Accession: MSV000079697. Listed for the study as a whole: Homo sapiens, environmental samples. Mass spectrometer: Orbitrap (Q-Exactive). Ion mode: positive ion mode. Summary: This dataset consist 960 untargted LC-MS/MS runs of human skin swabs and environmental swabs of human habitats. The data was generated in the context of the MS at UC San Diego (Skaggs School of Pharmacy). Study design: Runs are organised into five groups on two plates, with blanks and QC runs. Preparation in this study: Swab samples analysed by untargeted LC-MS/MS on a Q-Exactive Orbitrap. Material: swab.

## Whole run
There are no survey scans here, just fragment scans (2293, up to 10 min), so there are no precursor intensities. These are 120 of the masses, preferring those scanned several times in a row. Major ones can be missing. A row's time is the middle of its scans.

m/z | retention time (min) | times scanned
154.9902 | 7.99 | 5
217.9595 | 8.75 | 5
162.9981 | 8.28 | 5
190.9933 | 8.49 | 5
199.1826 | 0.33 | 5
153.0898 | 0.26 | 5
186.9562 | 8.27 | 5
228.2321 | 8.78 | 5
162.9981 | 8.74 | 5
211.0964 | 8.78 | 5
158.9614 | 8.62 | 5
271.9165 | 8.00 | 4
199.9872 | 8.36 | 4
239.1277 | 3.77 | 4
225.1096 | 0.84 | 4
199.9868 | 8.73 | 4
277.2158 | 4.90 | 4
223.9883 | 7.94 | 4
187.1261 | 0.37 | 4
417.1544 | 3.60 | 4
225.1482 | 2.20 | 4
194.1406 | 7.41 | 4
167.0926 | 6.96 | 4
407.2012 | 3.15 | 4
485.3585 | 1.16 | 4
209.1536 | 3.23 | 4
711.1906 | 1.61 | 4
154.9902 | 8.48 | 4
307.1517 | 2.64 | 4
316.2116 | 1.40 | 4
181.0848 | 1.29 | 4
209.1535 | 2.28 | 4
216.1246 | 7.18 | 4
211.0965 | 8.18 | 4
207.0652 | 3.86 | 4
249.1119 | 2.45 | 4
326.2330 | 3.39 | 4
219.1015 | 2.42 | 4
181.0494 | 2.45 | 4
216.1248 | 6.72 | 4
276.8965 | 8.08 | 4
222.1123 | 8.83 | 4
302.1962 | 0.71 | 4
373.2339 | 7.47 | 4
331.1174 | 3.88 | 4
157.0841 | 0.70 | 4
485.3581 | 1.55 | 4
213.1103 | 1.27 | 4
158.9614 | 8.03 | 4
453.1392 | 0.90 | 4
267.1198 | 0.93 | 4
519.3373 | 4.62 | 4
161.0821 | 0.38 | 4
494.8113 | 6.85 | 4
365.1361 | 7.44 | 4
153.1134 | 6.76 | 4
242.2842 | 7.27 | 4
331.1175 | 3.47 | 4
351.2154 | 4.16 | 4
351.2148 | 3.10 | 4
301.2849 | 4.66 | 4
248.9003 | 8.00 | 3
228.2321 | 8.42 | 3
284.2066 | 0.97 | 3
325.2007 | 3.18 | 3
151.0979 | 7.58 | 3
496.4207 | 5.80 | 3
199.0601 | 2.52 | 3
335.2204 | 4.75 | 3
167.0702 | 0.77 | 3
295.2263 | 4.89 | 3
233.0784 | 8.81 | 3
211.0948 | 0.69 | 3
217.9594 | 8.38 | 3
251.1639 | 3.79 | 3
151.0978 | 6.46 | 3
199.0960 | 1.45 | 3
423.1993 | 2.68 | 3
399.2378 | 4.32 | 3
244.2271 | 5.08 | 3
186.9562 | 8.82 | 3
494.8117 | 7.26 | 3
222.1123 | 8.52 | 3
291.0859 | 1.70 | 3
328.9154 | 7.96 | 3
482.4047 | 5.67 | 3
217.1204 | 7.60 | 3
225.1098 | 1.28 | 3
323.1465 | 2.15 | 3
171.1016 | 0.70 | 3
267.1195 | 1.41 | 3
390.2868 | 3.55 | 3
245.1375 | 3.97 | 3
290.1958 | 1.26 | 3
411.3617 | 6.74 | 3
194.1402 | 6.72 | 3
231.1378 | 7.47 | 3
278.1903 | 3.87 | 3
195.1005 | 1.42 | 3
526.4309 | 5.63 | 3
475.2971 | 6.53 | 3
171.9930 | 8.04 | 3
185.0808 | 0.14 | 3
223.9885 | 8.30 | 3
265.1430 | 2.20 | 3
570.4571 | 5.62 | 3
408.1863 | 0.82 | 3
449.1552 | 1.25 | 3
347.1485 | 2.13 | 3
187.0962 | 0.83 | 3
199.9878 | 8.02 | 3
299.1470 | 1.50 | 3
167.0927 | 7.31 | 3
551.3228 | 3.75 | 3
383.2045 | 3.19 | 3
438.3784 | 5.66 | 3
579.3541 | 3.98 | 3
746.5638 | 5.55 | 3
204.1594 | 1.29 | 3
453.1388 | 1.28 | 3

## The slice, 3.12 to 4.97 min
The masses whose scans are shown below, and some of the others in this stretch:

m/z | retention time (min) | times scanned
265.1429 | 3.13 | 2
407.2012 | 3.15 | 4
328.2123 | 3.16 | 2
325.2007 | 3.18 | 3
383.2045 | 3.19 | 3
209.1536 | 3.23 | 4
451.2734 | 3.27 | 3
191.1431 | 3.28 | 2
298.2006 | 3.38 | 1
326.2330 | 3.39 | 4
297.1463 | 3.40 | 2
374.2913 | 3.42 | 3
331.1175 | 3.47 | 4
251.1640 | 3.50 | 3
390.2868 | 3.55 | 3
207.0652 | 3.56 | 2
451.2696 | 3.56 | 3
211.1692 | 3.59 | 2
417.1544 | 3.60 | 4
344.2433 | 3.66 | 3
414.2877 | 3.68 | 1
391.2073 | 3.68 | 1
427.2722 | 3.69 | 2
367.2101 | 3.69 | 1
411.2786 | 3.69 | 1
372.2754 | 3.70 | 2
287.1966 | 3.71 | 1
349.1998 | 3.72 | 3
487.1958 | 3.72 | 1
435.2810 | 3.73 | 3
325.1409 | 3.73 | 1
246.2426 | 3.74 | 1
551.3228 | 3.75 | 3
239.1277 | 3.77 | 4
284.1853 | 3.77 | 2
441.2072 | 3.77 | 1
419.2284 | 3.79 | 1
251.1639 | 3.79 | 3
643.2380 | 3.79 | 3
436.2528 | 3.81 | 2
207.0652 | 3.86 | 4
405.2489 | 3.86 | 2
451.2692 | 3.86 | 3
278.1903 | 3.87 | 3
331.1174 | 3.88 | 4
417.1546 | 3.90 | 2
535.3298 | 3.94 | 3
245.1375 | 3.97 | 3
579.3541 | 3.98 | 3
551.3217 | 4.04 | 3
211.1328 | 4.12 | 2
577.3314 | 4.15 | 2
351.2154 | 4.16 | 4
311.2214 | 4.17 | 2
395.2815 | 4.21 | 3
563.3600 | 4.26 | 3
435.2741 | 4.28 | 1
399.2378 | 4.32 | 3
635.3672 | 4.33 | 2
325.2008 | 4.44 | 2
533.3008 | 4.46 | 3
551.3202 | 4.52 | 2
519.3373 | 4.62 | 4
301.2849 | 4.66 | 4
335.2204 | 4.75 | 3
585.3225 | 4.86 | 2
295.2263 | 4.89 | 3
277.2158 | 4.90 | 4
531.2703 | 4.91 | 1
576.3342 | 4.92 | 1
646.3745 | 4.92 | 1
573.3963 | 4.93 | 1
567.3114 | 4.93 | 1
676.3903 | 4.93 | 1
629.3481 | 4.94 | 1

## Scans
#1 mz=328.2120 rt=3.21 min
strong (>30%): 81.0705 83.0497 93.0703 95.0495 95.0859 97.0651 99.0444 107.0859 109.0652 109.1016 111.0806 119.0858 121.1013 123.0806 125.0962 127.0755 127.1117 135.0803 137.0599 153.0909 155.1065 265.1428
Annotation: The ion is C17H30NO5+. Another ion of the same compound would help confirm this. Estimated probability 0.95.

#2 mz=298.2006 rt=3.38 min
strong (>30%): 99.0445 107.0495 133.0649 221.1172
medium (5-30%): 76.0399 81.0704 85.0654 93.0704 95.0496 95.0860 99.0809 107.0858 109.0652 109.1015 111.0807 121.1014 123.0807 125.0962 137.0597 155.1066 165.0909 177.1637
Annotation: Assigned ions: 221.1172 C13H17O3+, 133.0649 C9H9O+, 111.0807 C7H11O+, 107.0495 C7H7O+, 99.0445 C5H7O2+, 76.0399 C2H6NO2+. The ion is C16H28NO4+. Estimated probability 0.98.

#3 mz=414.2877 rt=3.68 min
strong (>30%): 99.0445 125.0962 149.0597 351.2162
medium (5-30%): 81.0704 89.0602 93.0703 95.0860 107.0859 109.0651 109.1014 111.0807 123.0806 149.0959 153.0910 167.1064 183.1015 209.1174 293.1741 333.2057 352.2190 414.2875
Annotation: Fragments with one fitting formula: 109.1014 C8H13+, 109.0651 C7H9O+, 107.0859 C8H11+, 99.0445 C5H7O2+, 95.0860 C7H11+. No confident formula. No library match.

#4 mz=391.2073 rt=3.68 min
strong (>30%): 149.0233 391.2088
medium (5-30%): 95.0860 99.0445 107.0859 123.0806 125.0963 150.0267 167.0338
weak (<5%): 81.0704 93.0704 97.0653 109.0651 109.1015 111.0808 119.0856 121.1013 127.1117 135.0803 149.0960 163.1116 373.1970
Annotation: Fragments with one fitting formula: 107.0859 C8H11+, 99.0445 C5H7O2+, 95.0860 C7H11+. No confident formula. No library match.

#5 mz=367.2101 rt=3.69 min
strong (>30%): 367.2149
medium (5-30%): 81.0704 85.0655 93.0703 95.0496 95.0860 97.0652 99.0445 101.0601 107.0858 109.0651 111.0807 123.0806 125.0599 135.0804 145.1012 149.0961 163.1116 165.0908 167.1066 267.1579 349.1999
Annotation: Neutral losses: H2O to 349.1999. Fragments with one fitting formula: 109.0651 C7H9O+, 107.0858 C8H11+, 101.0601 C5H9O2+, 99.0445 C5H7O2+, 95.0860 C7H11+. Ranked ion formulas (unconfirmed): C20H31O6+ 0.76. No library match. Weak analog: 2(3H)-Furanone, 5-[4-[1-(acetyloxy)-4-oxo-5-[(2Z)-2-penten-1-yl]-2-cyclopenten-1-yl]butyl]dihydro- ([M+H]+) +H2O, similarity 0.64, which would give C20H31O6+.

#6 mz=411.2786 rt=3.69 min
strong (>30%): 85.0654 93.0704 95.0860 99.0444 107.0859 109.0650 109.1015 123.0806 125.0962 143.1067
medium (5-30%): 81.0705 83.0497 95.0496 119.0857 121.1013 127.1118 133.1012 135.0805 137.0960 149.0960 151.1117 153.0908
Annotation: Fragments with one fitting formula: 143.1067 C8H15O2+, 109.0650 C7H9O+, 107.0859 C8H11+, 99.0444 C5H7O2+, 85.0654 C5H9O+. No confident formula. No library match.

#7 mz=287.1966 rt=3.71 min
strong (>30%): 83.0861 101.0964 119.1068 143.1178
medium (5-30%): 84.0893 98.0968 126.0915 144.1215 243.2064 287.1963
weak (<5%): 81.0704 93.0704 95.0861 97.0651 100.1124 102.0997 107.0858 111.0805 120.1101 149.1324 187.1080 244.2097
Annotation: Neutral losses: CO2 to 243.2064. Fragment formulas: 243.2064 C13H27N2O2+, 143.1178 C7H15N2O+, 126.0915 C7H12NO+, 119.1068 C6H15O2+, 101.0964 C6H13O+, 83.0861 C6H11+. C14H27N2O4+; most likely C14H26N2O4 as [M+H]+. No structure assigned. Estimated probability 0.71.

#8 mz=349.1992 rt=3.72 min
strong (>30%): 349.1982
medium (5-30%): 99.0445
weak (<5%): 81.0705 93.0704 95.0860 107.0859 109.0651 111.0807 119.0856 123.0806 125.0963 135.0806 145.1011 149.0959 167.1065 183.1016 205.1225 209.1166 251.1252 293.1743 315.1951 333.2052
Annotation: Fragments with one fitting formula: 111.0807 C7H11O+, 109.0651 C7H9O+, 107.0859 C8H11+, 99.0445 C5H7O2+, 93.0704 C7H9+. Ranked ion formulas (unconfirmed): C20H29O5+ 0.40. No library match.

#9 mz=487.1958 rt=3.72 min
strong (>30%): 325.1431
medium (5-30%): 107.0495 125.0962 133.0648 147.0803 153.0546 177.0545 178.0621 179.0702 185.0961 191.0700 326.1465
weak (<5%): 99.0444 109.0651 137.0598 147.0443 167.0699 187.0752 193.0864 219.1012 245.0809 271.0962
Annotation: Neutral losses: C6H10O5 to 325.1431. Best ion formula, uncertain: C26H31O9+. A better scan would help confirm this. Estimated probability 0.73.

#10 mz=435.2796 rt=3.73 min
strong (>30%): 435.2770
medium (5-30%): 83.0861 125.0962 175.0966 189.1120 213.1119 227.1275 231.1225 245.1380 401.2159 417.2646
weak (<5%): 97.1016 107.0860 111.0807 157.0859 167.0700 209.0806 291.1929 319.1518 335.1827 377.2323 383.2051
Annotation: Fragments with one fitting formula: 157.0859 C8H13O3+, 111.0807 C7H11O+, 107.0860 C8H11+, 97.1016 C7H13+, 83.0861 C6H11+. No confident formula. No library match.

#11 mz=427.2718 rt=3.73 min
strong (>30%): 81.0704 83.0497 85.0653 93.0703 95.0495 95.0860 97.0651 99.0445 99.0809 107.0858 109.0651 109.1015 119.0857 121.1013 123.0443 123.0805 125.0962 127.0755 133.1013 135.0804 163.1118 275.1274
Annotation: Fragments with one fitting formula: 109.0651 C7H9O+, 107.0858 C8H11+, 99.0445 C5H7O2+, 93.0703 C7H9+, 81.0704 C6H9+. No confident formula. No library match.

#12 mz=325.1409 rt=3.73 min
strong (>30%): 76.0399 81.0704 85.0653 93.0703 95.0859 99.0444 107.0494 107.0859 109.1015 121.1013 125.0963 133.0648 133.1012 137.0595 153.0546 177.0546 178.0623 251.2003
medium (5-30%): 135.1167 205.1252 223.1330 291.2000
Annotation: Fragments with one fitting formula: 109.1015 C8H13+, 107.0494 C7H7O+, 95.0859 C7H11+, 81.0704 C6H9+, 76.0399 C2H6NO2+. No confident formula. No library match.

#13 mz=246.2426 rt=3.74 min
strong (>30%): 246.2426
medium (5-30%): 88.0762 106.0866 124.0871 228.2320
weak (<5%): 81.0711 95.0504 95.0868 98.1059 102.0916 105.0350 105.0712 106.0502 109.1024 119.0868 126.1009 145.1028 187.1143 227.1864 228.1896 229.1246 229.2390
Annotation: Neutral losses: H2O to 228.2320. The ion is C14H32NO2+. Estimated probability 0.97.

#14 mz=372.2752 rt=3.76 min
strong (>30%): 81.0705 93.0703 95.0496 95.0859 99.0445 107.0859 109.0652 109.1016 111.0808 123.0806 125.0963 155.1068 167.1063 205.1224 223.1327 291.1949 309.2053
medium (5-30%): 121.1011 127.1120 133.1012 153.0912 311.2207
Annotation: Best ion formula, uncertain: C20H38NO5+. A better scan would help confirm this. Estimated probability 0.71.

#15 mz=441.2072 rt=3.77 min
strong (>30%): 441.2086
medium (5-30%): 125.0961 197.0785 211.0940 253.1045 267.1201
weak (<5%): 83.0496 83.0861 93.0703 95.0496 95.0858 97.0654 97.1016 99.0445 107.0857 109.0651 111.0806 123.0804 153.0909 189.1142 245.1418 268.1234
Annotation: Best ion formula, uncertain: C20H34NaO9+. Another ion of the same compound would help confirm this. Estimated probability 0.51.

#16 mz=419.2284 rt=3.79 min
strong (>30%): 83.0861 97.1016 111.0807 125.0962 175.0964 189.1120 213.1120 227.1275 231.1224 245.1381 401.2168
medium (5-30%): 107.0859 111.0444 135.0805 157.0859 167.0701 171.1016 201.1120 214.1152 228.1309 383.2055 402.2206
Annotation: Best ion formula, uncertain: C20H35O9+. Another ion of the same compound would help confirm this. Estimated probability 0.74.

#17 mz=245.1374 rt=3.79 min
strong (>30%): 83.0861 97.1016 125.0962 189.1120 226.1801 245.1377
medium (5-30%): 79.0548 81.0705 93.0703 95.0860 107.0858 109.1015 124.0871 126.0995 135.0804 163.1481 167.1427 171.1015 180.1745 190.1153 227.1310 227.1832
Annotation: Best ion formula, uncertain: C12H21O5+. Estimated probability 0.67.

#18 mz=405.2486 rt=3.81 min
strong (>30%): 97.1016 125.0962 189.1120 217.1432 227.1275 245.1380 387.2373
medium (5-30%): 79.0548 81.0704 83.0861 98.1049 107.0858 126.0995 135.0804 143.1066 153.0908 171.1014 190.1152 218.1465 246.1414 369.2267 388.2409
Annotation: Best ion formula, uncertain: C20H37O8+.

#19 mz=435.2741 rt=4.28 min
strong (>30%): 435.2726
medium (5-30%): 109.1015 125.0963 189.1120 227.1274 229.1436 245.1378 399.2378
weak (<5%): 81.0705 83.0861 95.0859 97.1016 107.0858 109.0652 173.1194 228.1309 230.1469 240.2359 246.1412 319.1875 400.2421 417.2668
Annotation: Precursor ion composition C25H39O6+; no structure assigned.

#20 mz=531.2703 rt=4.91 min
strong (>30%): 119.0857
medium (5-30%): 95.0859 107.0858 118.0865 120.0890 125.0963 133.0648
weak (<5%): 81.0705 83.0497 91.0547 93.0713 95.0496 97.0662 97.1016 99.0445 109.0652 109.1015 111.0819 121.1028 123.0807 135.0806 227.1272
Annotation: Fragments with one fitting formula: 119.0857 C9H11+, 118.0865 C5H12NO2+, 107.0858 C8H11+, 95.0859 C7H11+. Ranked ion formulas (unconfirmed): C28H39N2O8+ 0.39. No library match.

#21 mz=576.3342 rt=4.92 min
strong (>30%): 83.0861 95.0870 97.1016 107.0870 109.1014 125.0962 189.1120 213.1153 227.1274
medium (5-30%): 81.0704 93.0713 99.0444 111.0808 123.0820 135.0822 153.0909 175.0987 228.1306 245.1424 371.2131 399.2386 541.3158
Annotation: Fragments with one fitting formula: 109.1014 C8H13+, 99.0444 C5H7O2+, 97.1016 C7H13+, 83.0861 C6H11+, 81.0704 C6H9+. No confident formula. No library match.

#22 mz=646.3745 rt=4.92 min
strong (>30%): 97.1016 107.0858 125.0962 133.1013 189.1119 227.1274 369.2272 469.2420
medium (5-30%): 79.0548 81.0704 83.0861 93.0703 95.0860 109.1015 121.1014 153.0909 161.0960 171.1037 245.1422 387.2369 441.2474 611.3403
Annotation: Neutral losses: H2O + NH3 to 611.3403. Fragments with one fitting formula: 133.1013 C10H13+, 109.1015 C8H13+, 107.0858 C8H11+, 97.1016 C7H13+, 81.0704 C6H9+. Ranked ion formulas (unconfirmed): C36H56NO7S+ 0.09. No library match.

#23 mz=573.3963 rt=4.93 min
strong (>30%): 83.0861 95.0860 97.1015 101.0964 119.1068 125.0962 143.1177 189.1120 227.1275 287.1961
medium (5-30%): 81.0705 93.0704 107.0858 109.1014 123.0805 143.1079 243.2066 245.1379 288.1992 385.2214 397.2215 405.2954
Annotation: Fragments with one fitting formula: 119.1068 C6H15O2+, 101.0964 C6H13O+, 97.1015 C7H13+, 95.0860 C7H11+, 83.0861 C6H11+. No confident formula. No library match.

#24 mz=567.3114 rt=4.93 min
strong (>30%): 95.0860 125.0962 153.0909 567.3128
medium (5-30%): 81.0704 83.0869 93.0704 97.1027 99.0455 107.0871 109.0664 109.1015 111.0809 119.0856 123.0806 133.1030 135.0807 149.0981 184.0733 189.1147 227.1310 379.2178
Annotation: Fragments with one fitting formula: 119.0856 C9H11+, 109.1015 C8H13+, 95.0860 C7H11+, 93.0704 C7H9+, 81.0704 C6H9+. No confident formula. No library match.

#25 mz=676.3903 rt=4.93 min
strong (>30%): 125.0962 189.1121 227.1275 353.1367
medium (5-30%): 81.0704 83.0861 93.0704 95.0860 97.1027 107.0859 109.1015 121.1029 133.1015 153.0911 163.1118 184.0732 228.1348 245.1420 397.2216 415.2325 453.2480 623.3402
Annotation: Fragments with one fitting formula: 163.1118 C11H15O+, 109.1015 C8H13+, 107.0859 C8H11+, 95.0860 C7H11+, 93.0704 C7H9+. No confident formula. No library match.

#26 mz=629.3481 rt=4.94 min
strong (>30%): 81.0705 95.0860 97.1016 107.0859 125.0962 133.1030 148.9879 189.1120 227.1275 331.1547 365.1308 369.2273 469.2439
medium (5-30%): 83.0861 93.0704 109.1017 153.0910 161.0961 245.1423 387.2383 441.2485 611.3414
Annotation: Fragments with one fitting formula: 107.0859 C8H11+, 97.1016 C7H13+, 95.0860 C7H11+, 93.0704 C7H9+, 81.0705 C6H9+. No confident formula. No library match.

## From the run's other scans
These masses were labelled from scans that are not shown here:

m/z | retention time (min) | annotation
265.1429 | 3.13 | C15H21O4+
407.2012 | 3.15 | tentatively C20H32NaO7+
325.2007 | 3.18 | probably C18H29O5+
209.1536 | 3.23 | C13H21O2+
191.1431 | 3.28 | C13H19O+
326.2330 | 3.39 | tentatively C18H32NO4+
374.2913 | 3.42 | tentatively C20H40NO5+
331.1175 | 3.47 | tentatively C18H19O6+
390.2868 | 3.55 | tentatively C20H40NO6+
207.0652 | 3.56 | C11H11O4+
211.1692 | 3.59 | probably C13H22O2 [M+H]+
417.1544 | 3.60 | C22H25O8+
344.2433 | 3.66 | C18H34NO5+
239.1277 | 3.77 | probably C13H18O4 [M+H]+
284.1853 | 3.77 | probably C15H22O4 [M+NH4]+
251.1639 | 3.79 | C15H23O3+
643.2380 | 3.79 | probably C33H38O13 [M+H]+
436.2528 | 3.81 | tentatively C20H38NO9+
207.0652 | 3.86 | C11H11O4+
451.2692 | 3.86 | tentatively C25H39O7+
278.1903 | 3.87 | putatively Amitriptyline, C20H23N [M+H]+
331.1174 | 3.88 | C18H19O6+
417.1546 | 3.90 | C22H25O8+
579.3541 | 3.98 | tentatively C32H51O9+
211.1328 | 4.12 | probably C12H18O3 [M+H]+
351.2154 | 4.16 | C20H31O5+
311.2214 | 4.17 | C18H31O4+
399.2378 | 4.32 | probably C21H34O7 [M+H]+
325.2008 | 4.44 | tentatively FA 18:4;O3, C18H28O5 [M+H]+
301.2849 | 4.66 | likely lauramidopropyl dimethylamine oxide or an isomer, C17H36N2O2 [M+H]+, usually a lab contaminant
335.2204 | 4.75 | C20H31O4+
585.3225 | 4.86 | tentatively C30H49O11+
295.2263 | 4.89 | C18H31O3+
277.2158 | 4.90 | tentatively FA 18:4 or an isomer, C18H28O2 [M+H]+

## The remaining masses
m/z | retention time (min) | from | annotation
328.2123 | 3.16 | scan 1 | probably C17H30NO5+
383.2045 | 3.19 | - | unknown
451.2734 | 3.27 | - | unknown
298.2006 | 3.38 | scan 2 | C16H28NO4+
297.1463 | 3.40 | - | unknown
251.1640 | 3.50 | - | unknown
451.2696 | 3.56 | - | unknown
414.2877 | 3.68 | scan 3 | unknown
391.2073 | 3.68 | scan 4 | unknown
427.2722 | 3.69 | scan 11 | unknown
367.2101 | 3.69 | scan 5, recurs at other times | unknown (perhaps background, or a peak's tail)
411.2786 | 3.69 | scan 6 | unknown
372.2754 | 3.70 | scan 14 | tentatively C20H38NO5+
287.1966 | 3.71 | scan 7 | probably C14H26N2O4 [M+H]+
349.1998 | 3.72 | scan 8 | unknown
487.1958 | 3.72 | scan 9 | tentatively C26H31O9+
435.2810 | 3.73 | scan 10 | unknown
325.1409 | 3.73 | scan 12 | unknown
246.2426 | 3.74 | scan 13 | C14H32NO2+
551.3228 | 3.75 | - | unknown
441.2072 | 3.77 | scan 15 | tentatively C20H34NaO9+
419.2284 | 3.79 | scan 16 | tentatively C20H35O9+
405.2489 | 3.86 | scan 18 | tentatively C20H37O8+
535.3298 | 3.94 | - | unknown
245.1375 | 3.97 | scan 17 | tentatively C12H21O5+
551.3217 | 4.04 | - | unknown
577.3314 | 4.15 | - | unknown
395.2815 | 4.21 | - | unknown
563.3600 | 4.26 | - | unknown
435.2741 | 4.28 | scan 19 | C25H39O6+
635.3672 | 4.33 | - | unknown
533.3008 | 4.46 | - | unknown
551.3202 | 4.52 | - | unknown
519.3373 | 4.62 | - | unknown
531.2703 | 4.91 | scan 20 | unknown
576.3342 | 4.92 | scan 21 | unknown
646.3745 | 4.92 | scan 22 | unknown
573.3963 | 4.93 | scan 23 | unknown
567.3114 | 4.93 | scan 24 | unknown
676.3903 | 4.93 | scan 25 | unknown
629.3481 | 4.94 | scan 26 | unknown